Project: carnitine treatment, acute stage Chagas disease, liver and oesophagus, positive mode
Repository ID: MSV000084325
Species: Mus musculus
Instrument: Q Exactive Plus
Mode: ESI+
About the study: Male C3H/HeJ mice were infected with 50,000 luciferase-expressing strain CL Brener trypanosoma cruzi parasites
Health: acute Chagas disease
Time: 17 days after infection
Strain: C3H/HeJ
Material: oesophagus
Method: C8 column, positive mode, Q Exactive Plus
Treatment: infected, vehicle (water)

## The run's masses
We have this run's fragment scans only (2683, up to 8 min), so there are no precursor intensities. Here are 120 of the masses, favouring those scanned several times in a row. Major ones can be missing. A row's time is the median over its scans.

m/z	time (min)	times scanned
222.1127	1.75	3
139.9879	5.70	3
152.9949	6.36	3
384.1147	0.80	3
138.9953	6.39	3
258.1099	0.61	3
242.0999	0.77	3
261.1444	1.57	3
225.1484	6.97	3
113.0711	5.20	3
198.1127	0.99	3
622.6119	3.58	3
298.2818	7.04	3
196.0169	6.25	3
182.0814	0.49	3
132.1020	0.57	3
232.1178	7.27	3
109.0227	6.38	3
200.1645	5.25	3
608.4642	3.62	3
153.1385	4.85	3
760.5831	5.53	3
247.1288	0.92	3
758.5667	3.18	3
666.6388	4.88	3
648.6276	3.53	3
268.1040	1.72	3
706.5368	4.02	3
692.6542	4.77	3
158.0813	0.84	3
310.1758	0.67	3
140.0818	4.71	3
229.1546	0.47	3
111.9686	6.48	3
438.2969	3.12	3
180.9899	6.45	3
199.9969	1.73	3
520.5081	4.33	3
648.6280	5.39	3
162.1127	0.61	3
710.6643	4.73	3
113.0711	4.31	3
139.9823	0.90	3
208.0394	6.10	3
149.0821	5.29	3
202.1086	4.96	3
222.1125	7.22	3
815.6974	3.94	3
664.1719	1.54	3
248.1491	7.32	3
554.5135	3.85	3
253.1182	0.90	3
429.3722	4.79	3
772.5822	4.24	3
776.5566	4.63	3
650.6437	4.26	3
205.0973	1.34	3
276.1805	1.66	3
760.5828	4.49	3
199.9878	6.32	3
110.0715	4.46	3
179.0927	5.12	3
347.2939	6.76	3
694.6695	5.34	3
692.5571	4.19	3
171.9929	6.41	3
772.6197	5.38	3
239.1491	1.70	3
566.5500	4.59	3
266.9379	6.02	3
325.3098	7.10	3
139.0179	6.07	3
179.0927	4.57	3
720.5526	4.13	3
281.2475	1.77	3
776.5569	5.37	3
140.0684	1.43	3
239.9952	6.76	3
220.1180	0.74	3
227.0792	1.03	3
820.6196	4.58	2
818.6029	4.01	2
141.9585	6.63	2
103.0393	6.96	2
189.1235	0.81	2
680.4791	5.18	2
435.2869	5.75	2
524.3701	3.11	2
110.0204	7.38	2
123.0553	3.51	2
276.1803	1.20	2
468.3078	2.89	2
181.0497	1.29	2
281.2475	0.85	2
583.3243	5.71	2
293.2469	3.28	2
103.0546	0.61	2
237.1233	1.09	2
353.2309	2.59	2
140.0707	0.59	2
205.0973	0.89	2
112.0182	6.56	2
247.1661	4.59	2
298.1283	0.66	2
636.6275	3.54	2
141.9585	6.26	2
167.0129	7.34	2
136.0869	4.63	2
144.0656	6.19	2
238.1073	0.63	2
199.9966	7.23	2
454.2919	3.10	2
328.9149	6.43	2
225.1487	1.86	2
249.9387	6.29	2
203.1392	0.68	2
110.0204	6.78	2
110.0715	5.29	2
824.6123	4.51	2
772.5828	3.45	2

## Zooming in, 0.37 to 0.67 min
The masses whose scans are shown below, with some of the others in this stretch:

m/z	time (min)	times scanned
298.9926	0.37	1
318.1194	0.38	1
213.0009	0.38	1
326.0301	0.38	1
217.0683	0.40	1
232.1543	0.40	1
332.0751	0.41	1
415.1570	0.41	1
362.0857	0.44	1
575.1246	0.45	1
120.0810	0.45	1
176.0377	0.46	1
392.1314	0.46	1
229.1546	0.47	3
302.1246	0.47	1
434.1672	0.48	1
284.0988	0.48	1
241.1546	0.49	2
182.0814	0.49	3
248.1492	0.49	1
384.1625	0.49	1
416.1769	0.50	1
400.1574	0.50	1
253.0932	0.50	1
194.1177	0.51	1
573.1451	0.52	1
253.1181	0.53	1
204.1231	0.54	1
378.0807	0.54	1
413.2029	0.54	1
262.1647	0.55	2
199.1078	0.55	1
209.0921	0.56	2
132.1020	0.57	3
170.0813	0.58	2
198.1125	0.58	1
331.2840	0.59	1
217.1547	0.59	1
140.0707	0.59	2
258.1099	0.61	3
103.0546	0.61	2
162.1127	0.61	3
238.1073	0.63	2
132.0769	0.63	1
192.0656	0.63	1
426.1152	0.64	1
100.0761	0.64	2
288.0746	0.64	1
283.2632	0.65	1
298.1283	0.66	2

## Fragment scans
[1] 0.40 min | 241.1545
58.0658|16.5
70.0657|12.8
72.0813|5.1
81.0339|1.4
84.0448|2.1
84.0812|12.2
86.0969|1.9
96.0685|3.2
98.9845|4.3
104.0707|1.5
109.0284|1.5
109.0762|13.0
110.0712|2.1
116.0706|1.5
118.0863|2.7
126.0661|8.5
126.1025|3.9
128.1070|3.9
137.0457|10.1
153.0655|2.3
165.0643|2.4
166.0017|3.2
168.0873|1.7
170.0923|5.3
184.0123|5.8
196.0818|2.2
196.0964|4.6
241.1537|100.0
Tentative composition C12H21N2O3+. This scan alone may not settle the call. (p = 0.83).
Peak assignments:
m/z 58.0658 C3H8N+
m/z 70.0657 C4H8N+
m/z 72.0813 C4H10N+
m/z 81.0339 C5H5O+
m/z 84.0448 C4H6NO+
m/z 84.0812 C5H10N+
m/z 86.0969 C5H12N+
m/z 104.0707 C4H10NO2+
m/z 109.0284 C6H5O2+
m/z 109.0762 C6H9N2+
m/z 116.0706 C5H10NO2+
m/z 118.0863 C5H12NO2+
m/z 128.1070 C7H14NO+
m/z 153.0655 C7H9N2O2+ (C5H12O lost)
m/z 196.0964 C10H14NO3+ (C2H7N lost)
m/z 241.1537 C12H21N2O3+ (precursor)

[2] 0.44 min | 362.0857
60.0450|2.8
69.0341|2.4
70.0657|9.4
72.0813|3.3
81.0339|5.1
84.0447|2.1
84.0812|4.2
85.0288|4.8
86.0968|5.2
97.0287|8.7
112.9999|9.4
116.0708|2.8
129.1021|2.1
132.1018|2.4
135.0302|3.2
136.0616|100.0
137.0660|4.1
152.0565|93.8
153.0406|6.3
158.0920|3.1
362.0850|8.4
Ion C11H17N5O7P+, likely [M+H]+ of C11H16N5O7P; structure open. (p = 0.93).
Peak assignments:
m/z 70.0657 C4H8N+
m/z 81.0339 C5H5O+
m/z 84.0812 C5H10N+
m/z 85.0288 C4H5O2+
m/z 86.0968 C5H12N+
m/z 97.0287 C5H5O2+
m/z 112.9999 CH6O4P+
m/z 362.0850 C11H17N5O7P+ (precursor)

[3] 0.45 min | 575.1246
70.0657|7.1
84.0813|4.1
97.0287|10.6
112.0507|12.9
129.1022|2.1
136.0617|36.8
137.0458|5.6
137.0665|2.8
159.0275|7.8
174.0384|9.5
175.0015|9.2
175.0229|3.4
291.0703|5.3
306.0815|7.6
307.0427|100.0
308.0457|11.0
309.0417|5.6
Low-mass fragments fit 112.0507 C4H6N3O+, 97.0287 C5H5O2+, 70.0657 C4H8N+. Formula candidates: C16H29N6O13P2+, score 0.41. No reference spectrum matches.

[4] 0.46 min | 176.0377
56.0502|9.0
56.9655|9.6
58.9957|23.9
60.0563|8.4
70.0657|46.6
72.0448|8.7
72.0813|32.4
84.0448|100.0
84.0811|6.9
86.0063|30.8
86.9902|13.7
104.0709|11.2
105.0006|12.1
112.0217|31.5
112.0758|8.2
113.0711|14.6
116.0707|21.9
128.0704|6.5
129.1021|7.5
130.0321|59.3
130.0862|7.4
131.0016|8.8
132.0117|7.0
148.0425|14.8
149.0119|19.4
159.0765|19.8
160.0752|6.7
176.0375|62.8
The ion is C6H10NO3S+. (p = 0.93). Class: Carboxylic acids and derivatives. This scan alone may not settle the call.
Peak assignments:
m/z 56.0502 C3H6N+
m/z 58.9957 C2H3S+
m/z 70.0657 C4H8N+
m/z 72.0448 C3H6NO+
m/z 72.0813 C4H10N+
m/z 84.0448 C4H6NO+ (C2H4O2S lost)
m/z 84.0811 C5H10N+ (CO3S lost)
m/z 86.0063 C3H4NS+ (C3H6O3 lost)
m/z 86.9902 C3H3OS+ (C3H7NO2 lost)
m/z 104.0709 C4H10NO2+ (C2OS lost)
m/z 105.0006 C3H5O2S+ (C3H5NO lost)
m/z 112.0217 C5H6NS+ (CH2O2 + H2O lost)
m/z 112.0758 C6H10NO+ (O2S lost)
m/z 116.0707 C5H10NO2+ (COS lost)
m/z 128.0704 C6H10NO2+ (OS lost)
m/z 130.0321 C5H8NOS+ (CH2O2 lost)
m/z 132.0117 C4H6NO2S+ (C2H4O lost)
m/z 148.0425 C5H10NO2S+ (CO lost)
m/z 176.0375 C6H10NO3S+ (precursor)

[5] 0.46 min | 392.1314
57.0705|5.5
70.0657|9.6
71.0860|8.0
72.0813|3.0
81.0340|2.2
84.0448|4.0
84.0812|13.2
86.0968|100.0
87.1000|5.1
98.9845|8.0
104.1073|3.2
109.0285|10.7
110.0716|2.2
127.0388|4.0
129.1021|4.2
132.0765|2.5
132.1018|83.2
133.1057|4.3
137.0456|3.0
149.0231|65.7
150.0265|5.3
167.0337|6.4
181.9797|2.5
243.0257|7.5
Low-mass fragments fit 86.0968 C5H12N+, 84.0812 C5H10N+, 71.0860 C5H11+, 70.0657 C4H8N+, 57.0705 C4H9+. Commonly read as 86.0968 (leucine or isoleucine immonium), though other structures fit. Formula candidates: C17H23NNaO8+, score 0.16; C14H27KNO9+, score 0.15. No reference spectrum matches.

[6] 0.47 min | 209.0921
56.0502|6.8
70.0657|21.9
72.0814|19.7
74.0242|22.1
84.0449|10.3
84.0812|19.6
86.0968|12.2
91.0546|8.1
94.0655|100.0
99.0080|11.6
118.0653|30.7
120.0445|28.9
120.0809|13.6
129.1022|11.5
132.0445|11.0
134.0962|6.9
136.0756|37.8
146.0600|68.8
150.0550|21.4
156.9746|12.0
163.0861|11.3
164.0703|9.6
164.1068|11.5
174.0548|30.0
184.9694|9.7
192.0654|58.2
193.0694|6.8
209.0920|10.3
C10H12N2O3, [M+H]+: Kynurenine or an isomer (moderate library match). Nc1ccccc1C(=O)CC(N)C(=O)O. Compound class: Organic oxygen compounds > Organooxygen compounds.
Peak assignments:
m/z 74.0242 C2H4NO2+
m/z 91.0546 C7H7+
m/z 94.0655 C6H8N+
m/z 99.0080 C4H3O3+
m/z 118.0653 C8H8N+ (C2H5NO3 lost)
m/z 120.0445 C7H6NO+ (C3H7NO2 lost)
m/z 132.0445 C8H6NO+ (C2H7NO2 lost)
m/z 136.0756 C8H10NO+ (C2H3NO2 lost)
m/z 146.0600 C9H8NO+ (CH5NO2 lost)
m/z 150.0550 C8H8NO2+ (C2H5NO lost)
m/z 163.0861 C9H11N2O+ (CH2O2 lost)
m/z 164.0703 C9H10NO2+ (CH3NO lost)
m/z 174.0548 C10H8NO2+ (H2O + NH3 lost)
m/z 192.0654 C10H10NO3+ (NH3 lost)
m/z 209.0920 C10H13N2O3+ (precursor)

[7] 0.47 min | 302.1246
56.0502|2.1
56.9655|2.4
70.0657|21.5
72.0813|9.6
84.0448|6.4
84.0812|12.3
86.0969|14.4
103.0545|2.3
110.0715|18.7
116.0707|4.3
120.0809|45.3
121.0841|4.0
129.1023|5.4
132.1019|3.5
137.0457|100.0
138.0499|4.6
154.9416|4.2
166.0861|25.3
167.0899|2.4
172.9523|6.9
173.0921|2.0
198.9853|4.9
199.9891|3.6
Formula candidates: C14H16N5O3+, score 0.54; C14H24NO2S2+, score 0.14. Top candidate: [M+H]+ of C14H15N5O3. Assuming C14H16N5O3+: fragments: 166.0861 C9H12NO2+, 137.0457 C5H5N4O+, 120.0809 C8H10N+, 116.0707 C5H10NO2+, 110.0715 C5H8N3+, 84.0812 C5H10N+, 84.0448 C4H6NO+, 72.0813 C4H10N+, 70.0657 C4H8N+. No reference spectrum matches.

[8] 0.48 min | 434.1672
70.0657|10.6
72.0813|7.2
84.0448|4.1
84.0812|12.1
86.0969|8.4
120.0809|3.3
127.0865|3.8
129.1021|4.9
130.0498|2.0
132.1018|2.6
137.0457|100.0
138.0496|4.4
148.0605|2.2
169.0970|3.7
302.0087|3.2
Low-mass fragments fit 86.0969 C5H12N+, 84.0812 C5H10N+, 72.0813 C4H10N+, 70.0657 C4H8N+. No confident formula. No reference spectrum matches.

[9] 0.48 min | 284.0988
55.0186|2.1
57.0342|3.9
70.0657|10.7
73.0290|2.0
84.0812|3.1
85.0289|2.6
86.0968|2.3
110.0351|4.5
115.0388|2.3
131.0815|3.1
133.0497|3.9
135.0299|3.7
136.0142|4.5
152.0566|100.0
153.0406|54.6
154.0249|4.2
[M+H]+ of C10H13N5O5; best candidate, uncertain: Guanosine, Nc1nc2c(ncn2C2OC(CO)C(O)C2O)c(=O)[nH]1. (p = 0.64). Class: Purine nucleosides.
Peak assignments:
m/z 70.0657 C4H8N+
m/z 110.0351 C4H4N3O+
m/z 152.0566 C5H6N5O+
m/z 153.0406 C5H5N4O2+
m/z 154.0249 C5H4N3O3+
Possible structures for C10H13N5O5 [M+H]+ (probability):
Guanosine, Nc1nc2c(ncn2C2OC(CO)C(O)C2O)c(=O)[nH]1, p=0.64
none of these, p=0.36

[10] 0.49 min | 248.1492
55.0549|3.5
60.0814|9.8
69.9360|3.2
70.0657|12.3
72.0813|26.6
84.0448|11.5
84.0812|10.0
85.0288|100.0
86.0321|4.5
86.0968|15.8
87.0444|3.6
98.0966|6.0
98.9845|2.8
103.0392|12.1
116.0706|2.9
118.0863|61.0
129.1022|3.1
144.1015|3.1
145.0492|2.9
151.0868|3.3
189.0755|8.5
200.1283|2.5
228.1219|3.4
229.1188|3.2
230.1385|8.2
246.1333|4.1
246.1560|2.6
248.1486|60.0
[M+H]+ of CAR 4:0;O, C11H21NO5 (rule-based lipid annotation).
Peak assignments:
m/z 60.0814 C3H10N+
m/z 70.0657 C4H8N+
m/z 72.0813 C4H10N+
m/z 84.0448 C4H6NO+
m/z 84.0812 C5H10N+
m/z 85.0288 C4H5O2+
m/z 86.0968 C5H12N+
m/z 98.0966 C6H12N+
m/z 103.0392 C4H7O3+
m/z 118.0863 C5H12NO2+
m/z 189.0755 C8H13O5+ (C3H9N lost)
m/z 230.1385 C11H20NO4+ (H2O lost)
m/z 248.1486 C11H22NO5+ (precursor)

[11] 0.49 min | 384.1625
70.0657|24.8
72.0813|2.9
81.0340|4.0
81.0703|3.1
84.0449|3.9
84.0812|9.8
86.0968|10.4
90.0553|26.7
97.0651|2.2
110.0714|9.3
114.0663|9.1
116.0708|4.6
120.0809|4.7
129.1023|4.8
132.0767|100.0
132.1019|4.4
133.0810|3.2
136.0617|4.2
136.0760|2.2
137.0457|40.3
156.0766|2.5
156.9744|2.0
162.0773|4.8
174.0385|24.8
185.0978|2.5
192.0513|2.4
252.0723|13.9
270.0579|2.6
Low-mass fragments fit 114.0663 C4H8N3O+, 110.0714 C5H8N3+, 90.0553 C3H8NO2+, 86.0968 C5H12N+, 84.0812 C5H10N+, 70.0657 C4H8N+. Commonly read as 70.0657 (proline immonium), though other structures fit. No confident formula. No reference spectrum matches.

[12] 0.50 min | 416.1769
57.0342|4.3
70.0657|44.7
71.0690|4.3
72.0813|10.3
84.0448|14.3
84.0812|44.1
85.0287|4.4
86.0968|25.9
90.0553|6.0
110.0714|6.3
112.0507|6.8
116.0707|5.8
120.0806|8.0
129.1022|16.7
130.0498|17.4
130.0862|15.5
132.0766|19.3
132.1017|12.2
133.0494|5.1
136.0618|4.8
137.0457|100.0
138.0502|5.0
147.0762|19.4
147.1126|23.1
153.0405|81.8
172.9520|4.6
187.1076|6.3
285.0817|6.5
Low-mass fragments fit 147.1126 C6H15N2O2+, 147.0762 C5H11N2O3+, 130.0498 C5H8NO3+, 120.0806 C8H10N+, 116.0707 C5H10NO2+, 112.0507 C4H6N3O+, 110.0714 C5H8N3+, 90.0553 C3H8NO2+, 86.0968 C5H12N+, 84.0812 C5H10N+, 84.0448 C4H6NO+, 72.0813 C4H10N+, 70.0657 C4H8N+. Commonly read as 86.0968 (leucine or isoleucine immonium), 84.0812 (lysine or pipecolate immonium), 70.0657 (proline immonium), though other structures fit. Formula candidates: C16H26N5O8+, score 0.17. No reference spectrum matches.

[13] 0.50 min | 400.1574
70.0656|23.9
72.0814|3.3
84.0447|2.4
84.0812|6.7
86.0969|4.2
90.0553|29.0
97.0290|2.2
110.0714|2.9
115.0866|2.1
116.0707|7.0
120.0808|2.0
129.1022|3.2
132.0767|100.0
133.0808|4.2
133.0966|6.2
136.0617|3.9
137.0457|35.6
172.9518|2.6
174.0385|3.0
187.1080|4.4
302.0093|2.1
Tentative composition C16H27NNaO9+. This ion alone may not settle the call.

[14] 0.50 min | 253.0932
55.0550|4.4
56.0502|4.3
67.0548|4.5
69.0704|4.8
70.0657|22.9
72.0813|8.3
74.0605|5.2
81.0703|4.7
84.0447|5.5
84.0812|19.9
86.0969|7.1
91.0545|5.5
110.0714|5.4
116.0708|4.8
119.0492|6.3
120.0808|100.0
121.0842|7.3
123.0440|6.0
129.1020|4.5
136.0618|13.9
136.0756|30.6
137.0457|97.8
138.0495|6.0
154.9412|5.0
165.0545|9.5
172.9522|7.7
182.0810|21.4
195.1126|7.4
Tentatively Deoxyinosine, O=c1[nH]cnc2c1ncn2C1CC(O)C(CO)O1 or a related isomer (C10H12N4O4, [M+H]+). (p = 0.63).
Peak assignments:
m/z 55.0550 C4H7+
m/z 56.0502 C3H6N+
m/z 67.0548 C5H7+
m/z 69.0704 C5H9+
m/z 70.0657 C4H8N+
m/z 72.0813 C4H10N+
m/z 74.0605 C3H8NO+
m/z 81.0703 C6H9+
m/z 84.0447 C4H6NO+
m/z 84.0812 C5H10N+
m/z 91.0545 C7H7+
m/z 110.0714 C5H8N3+
m/z 116.0708 C5H10NO2+
m/z 119.0492 C8H7O+
m/z 120.0808 C8H10N+
m/z 123.0440 C7H7O2+
m/z 136.0756 C8H10NO+
m/z 137.0457 C5H5N4O+
m/z 182.0810 C9H12NO3+ (CHN3O lost)
Possible structures for C10H12N4O4 [M+H]+ (probability):
Deoxyinosine, O=c1[nH]cnc2c1ncn2C1CC(O)C(CO)O1, p=0.13
none of these, p=0.87

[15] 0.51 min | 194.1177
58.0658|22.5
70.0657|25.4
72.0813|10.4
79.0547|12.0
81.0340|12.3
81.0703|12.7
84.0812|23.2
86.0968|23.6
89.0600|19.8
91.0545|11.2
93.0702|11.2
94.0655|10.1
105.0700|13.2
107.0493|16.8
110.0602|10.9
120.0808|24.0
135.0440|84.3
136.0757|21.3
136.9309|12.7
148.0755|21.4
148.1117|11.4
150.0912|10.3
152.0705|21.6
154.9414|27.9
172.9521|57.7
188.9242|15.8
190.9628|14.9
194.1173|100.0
Ion C11H16NO2+, likely [M+H]+ of C11H15NO2; structure open. (p = 0.84).
Peak assignments:
m/z 58.0658 C3H8N+
m/z 70.0657 C4H8N+
m/z 72.0813 C4H10N+
m/z 79.0547 C6H7+
m/z 81.0340 C5H5O+
m/z 81.0703 C6H9+
m/z 84.0812 C5H10N+
m/z 86.0968 C5H12N+
m/z 91.0545 C7H7+
m/z 93.0702 C7H9+
m/z 94.0655 C6H8N+
m/z 105.0700 C8H9+ (C3H7NO2 lost)
m/z 107.0493 C7H7O+ (C4H9NO lost)
m/z 110.0602 C6H8NO+ (C5H8O lost)
m/z 120.0808 C8H10N+ (C3H6O2 lost)
m/z 135.0440 C8H7O2+ (C3H9N lost)
m/z 136.0757 C8H10NO+ (C3H6O lost)
m/z 148.0755 C9H10NO+ (C2H6O lost)
m/z 148.1117 C10H14N+ (CH2O2 lost)
m/z 150.0912 C9H12NO+ (C2H4O lost)
m/z 152.0705 C8H10NO2+ (C3H6 lost)
m/z 194.1173 C11H16NO2+ (precursor)
Possible structures (probability):
isoproterenol, CC(C)NCC(O)c1ccc(O)c(O)c1 as [M+H-H2O]+, p=0.12
2-hydroxy-1-phenyl-2-(propan-2-ylamino)ethanone, CC(C)NC(O)C(=O)c1ccccc1 as [M+H]+, p=0.03
none of these, p=0.85

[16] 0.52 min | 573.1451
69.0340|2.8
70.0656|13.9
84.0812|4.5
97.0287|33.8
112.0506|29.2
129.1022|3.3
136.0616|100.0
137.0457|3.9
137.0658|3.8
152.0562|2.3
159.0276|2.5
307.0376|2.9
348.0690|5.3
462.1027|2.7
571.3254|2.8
Tentatively Nc1ccn(C2OC(CO)C(O)C2OP(=O)(O)OCC2OC(n3cnc4c(N)ncnc43)C(O)C2O)c(=O)n1 or a related isomer (C19H25N8O11P, [M+H]+). (p = 0.53). Class: Pyrimidine nucleotides.
Peak assignments:
m/z 70.0656 C4H8N+
m/z 84.0812 C5H10N+
m/z 97.0287 C5H5O2+
m/z 112.0506 C4H6N3O+

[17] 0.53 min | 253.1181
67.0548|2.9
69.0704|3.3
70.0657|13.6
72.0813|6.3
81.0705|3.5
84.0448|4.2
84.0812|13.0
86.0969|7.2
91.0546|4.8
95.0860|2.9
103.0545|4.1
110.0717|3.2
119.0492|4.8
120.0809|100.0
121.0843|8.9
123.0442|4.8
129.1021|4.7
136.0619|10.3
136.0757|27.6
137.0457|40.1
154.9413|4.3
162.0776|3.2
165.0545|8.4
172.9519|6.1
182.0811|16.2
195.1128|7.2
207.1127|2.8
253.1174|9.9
Tentatively H-Phe-Ser-OH, NC(Cc1ccccc1)C(=O)NC(CO)C(=O)O or a related isomer (C12H16N2O4, [M+H]+). (p = 0.52). Class: Carboxylic acids and derivatives.
Peak assignments:
m/z 70.0657 C4H8N+
m/z 72.0813 C4H10N+
m/z 84.0448 C4H6NO+
m/z 84.0812 C5H10N+
m/z 86.0969 C5H12N+
m/z 91.0546 C7H7+
m/z 103.0545 C8H7+
m/z 119.0492 C8H7O+
m/z 120.0809 C8H10N+
m/z 123.0442 C7H7O2+
m/z 129.1021 C6H13N2O+
m/z 136.0757 C8H10NO+
m/z 165.0545 C9H9O3+ (C3H8N2O lost)
m/z 182.0811 C9H12NO3+ (C3H5NO lost)
m/z 195.1128 C10H15N2O2+ (C2H2O2 lost)
m/z 253.1174 C12H17N2O4+ (precursor)
Possible structures for C12H16N2O4 [M+H]+ (probability):
H-Phe-Ser-OH, NC(Cc1ccccc1)C(=O)NC(CO)C(=O)O, p=0.40
CC(N)C(=O)NC(Cc1ccc(O)cc1)C(=O)O, p=0.07
none of these, p=0.53

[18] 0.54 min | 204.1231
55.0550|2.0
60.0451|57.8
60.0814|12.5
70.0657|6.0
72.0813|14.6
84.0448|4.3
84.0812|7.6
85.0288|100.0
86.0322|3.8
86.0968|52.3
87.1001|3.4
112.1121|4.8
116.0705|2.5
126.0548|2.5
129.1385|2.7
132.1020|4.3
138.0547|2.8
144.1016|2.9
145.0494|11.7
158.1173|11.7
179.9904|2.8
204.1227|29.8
The ion is C9H18NO4+. (p = 1.00).
Peak assignments:
m/z 60.0451 C2H6NO+
m/z 60.0814 C3H10N+
m/z 70.0657 C4H8N+
m/z 72.0813 C4H10N+
m/z 84.0448 C4H6NO+
m/z 84.0812 C5H10N+
m/z 85.0288 C4H5O2+
m/z 86.0968 C5H12N+
m/z 112.1121 C7H14N+ (C2H4O4 lost)
m/z 132.1020 C6H14NO2+ (C3H4O2 lost)
m/z 145.0494 C6H9O4+ (C3H9N lost)
m/z 158.1173 C8H16NO2+ (CH2O2 lost)
m/z 204.1227 C9H18NO4+ (precursor)

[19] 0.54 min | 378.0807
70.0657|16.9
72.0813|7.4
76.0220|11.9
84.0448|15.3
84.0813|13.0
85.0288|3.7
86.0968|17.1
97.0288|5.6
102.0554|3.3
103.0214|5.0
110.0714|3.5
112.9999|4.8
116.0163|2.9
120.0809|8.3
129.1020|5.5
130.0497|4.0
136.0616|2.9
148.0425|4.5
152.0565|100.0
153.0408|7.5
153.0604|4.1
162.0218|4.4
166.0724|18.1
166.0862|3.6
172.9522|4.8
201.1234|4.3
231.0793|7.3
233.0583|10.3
Tentative composition C11H17N5O8P+. (p = 0.69).
Peak assignments:
m/z 70.0657 C4H8N+
m/z 72.0813 C4H10N+
m/z 84.0448 C4H6NO+
m/z 84.0813 C5H10N+
m/z 86.0968 C5H12N+
m/z 97.0288 C5H5O2+
m/z 112.9999 CH6O4P+
m/z 120.0809 C8H10N+
m/z 129.1020 C6H13N2O+
m/z 153.0408 C5H5N4O2+
m/z 166.0724 C6H8N5O+
m/z 201.1234 C9H17N2O3+
Possible structures for C11H16N5O8P [M+H]+ (probability):
COP(=O)(O)OCC1OC(n2cnc3c(=O)[nH]c(N)nc32)C(O)C1O, p=0.08
COP(=O)(O)OC1C(CO)OC(n2cnc3c(=O)[nH]c(N)nc32)C1O, p=0.04
none of these, p=0.88

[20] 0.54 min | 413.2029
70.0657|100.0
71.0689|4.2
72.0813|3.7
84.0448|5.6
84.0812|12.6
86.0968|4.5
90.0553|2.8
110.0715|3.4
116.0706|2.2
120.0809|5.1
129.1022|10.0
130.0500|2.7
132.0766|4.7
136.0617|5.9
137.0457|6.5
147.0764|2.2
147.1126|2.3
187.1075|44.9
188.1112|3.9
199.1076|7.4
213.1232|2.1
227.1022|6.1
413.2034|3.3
Ion C18H29N4O7+, likely [M+H]+ of C18H28N4O7; structure open. (p = 0.98). Class: Polypeptides.
Peak assignments:
m/z 70.0657 C4H8N+
m/z 84.0448 C4H6NO+
m/z 84.0812 C5H10N+
m/z 86.0968 C5H12N+
m/z 120.0809 C8H10N+
m/z 129.1022 C6H13N2O+
m/z 132.0766 C4H10N3O2+
m/z 136.0617 C4H10NO4+
m/z 137.0457 C5H5N4O+
m/z 187.1075 C8H15N2O3+
m/z 199.1076 C9H15N2O3+
m/z 227.1022 C10H15N2O4+
m/z 413.2034 C18H29N4O7+ (precursor)
Possible structures for C18H28N4O7 [M+H]+ (probability):
CC(NC(=O)C1CCCN1C(=O)C(CCC(=O)O)NC(=O)C1CCCN1)C(=O)O (in silico), p=0.20
none of these, p=0.80

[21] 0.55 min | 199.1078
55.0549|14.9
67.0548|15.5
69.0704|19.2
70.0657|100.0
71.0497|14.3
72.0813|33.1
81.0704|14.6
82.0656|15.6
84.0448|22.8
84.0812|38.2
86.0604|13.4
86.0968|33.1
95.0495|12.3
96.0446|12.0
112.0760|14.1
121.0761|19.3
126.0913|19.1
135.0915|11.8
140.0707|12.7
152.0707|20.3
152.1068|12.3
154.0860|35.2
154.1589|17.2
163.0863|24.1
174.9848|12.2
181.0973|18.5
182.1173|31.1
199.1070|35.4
Tentative composition C9H15N2O3+. (p = 0.87).
Peak assignments:
m/z 55.0549 C4H7+
m/z 67.0548 C5H7+
m/z 69.0704 C5H9+
m/z 70.0657 C4H8N+
m/z 71.0497 C4H7O+
m/z 72.0813 C4H10N+
m/z 81.0704 C6H9+
m/z 82.0656 C5H8N+
m/z 84.0448 C4H6NO+
m/z 84.0812 C5H10N+
m/z 86.0604 C4H8NO+
m/z 86.0968 C5H12N+
m/z 95.0495 C6H7O+
m/z 96.0446 C5H6NO+
m/z 112.0760 C6H10NO+ (C3H5NO2 lost)
m/z 121.0761 C7H9N2+ (C2H6O3 lost)
m/z 126.0913 C7H12NO+ (C2H3NO2 lost)
m/z 135.0915 C8H11N2+ (CH2O2 + H2O lost)
m/z 140.0707 C7H10NO2+ (C2H5NO lost)
m/z 152.0707 C8H10NO2+ (CH5NO lost)
m/z 154.0860 C8H12NO2+ (CH3NO lost)
m/z 163.0863 C9H11N2O+ (2 H2O lost)
m/z 181.0973 C9H13N2O2+ (H2O lost)
m/z 199.1070 C9H15N2O3+ (precursor)

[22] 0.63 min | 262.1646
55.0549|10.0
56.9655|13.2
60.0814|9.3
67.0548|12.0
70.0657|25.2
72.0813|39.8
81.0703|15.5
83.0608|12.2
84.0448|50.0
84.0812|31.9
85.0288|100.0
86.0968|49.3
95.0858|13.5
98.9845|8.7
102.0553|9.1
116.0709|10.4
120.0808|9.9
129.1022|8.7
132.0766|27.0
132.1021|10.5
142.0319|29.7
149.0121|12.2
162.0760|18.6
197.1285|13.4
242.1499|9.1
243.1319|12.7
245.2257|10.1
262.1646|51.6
CAR 5:0;O, C12H23NO5, [M+H]+; acylcarnitine by its class-specific fragments.
Peak assignments:
m/z 55.0549 C4H7+
m/z 60.0814 C3H10N+
m/z 67.0548 C5H7+
m/z 70.0657 C4H8N+
m/z 72.0813 C4H10N+
m/z 81.0703 C6H9+
m/z 84.0448 C4H6NO+
m/z 84.0812 C5H10N+
m/z 85.0288 C4H5O2+
m/z 86.0968 C5H12N+
m/z 95.0858 C7H11+
m/z 102.0553 C4H8NO2+
m/z 116.0709 C5H10NO2+
m/z 120.0808 C8H10N+
m/z 132.1021 C6H14NO2+
m/z 162.0760 C6H12NO4+
m/z 262.1646 C12H24NO5+ (precursor)

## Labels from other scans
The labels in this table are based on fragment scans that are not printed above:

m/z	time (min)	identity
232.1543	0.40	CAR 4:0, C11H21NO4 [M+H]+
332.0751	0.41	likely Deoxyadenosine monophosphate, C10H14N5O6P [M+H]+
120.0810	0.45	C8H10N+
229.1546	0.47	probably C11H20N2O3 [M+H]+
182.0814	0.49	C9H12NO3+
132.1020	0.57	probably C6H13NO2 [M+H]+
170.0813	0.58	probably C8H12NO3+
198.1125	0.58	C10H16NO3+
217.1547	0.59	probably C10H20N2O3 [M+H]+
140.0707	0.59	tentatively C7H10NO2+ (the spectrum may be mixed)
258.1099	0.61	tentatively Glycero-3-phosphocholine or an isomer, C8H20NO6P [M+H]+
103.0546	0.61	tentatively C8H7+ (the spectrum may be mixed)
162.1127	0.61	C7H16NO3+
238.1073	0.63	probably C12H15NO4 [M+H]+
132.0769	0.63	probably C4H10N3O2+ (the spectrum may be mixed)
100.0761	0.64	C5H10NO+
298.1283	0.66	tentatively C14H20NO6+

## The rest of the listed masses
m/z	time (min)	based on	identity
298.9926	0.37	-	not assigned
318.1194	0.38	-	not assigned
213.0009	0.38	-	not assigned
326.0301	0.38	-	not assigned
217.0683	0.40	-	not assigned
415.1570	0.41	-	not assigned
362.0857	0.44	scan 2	probably C11H16N5O7P [M+H]+
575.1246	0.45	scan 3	not assigned
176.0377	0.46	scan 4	probably C6H10NO3S+
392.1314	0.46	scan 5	not assigned
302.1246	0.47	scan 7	not assigned
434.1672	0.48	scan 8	not assigned
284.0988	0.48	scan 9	tentatively Guanosine, C10H13N5O5 [M+H]+
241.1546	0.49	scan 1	tentatively C12H21N2O3+
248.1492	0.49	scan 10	CAR 4:0;O, C11H21NO5 [M+H]+
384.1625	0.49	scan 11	not assigned
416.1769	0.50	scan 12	not assigned
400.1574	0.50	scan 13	tentatively C16H27NNaO9+
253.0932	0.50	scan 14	tentatively Deoxyinosine or an isomer, C10H12N4O4 [M+H]+
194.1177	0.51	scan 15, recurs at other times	probably C11H15NO2 [M+H]+ (perhaps background, or a peak's tail)
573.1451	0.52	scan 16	tentatively Nc1ccn(C2OC(CO)C(O)C2OP(=O)(O)OCC2OC(n3cnc4c(N)ncnc43)C(O)C2O)c(=O)n1 or an isomer, C19H25N8O11P [M+H]+
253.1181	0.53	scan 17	tentatively H-Phe-Ser-OH or an isomer, C12H16N2O4 [M+H]+
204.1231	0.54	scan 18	C9H18NO4+
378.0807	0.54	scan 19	tentatively C11H17N5O8P+
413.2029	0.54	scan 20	probably C18H28N4O7 [M+H]+
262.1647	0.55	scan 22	CAR 5:0;O, C12H23NO5 [M+H]+
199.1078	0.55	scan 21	tentatively C9H15N2O3+
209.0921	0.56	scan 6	tentatively Kynurenine or an isomer, C10H12N2O3 [M+H]+
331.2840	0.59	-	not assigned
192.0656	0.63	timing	probably [M+H-NH3]+ of the molecule that gives 209.0921 (tentatively Kynurenine or an isomer)
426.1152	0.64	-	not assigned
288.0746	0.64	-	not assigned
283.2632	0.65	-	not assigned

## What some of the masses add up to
- At 0.56 min, 2 masses probably come from one molecule, tentatively Kynurenine or an isomer (C10H12N2O3): 209.0921 [M+H]+ and 192.0656 [M+H-NH3]+.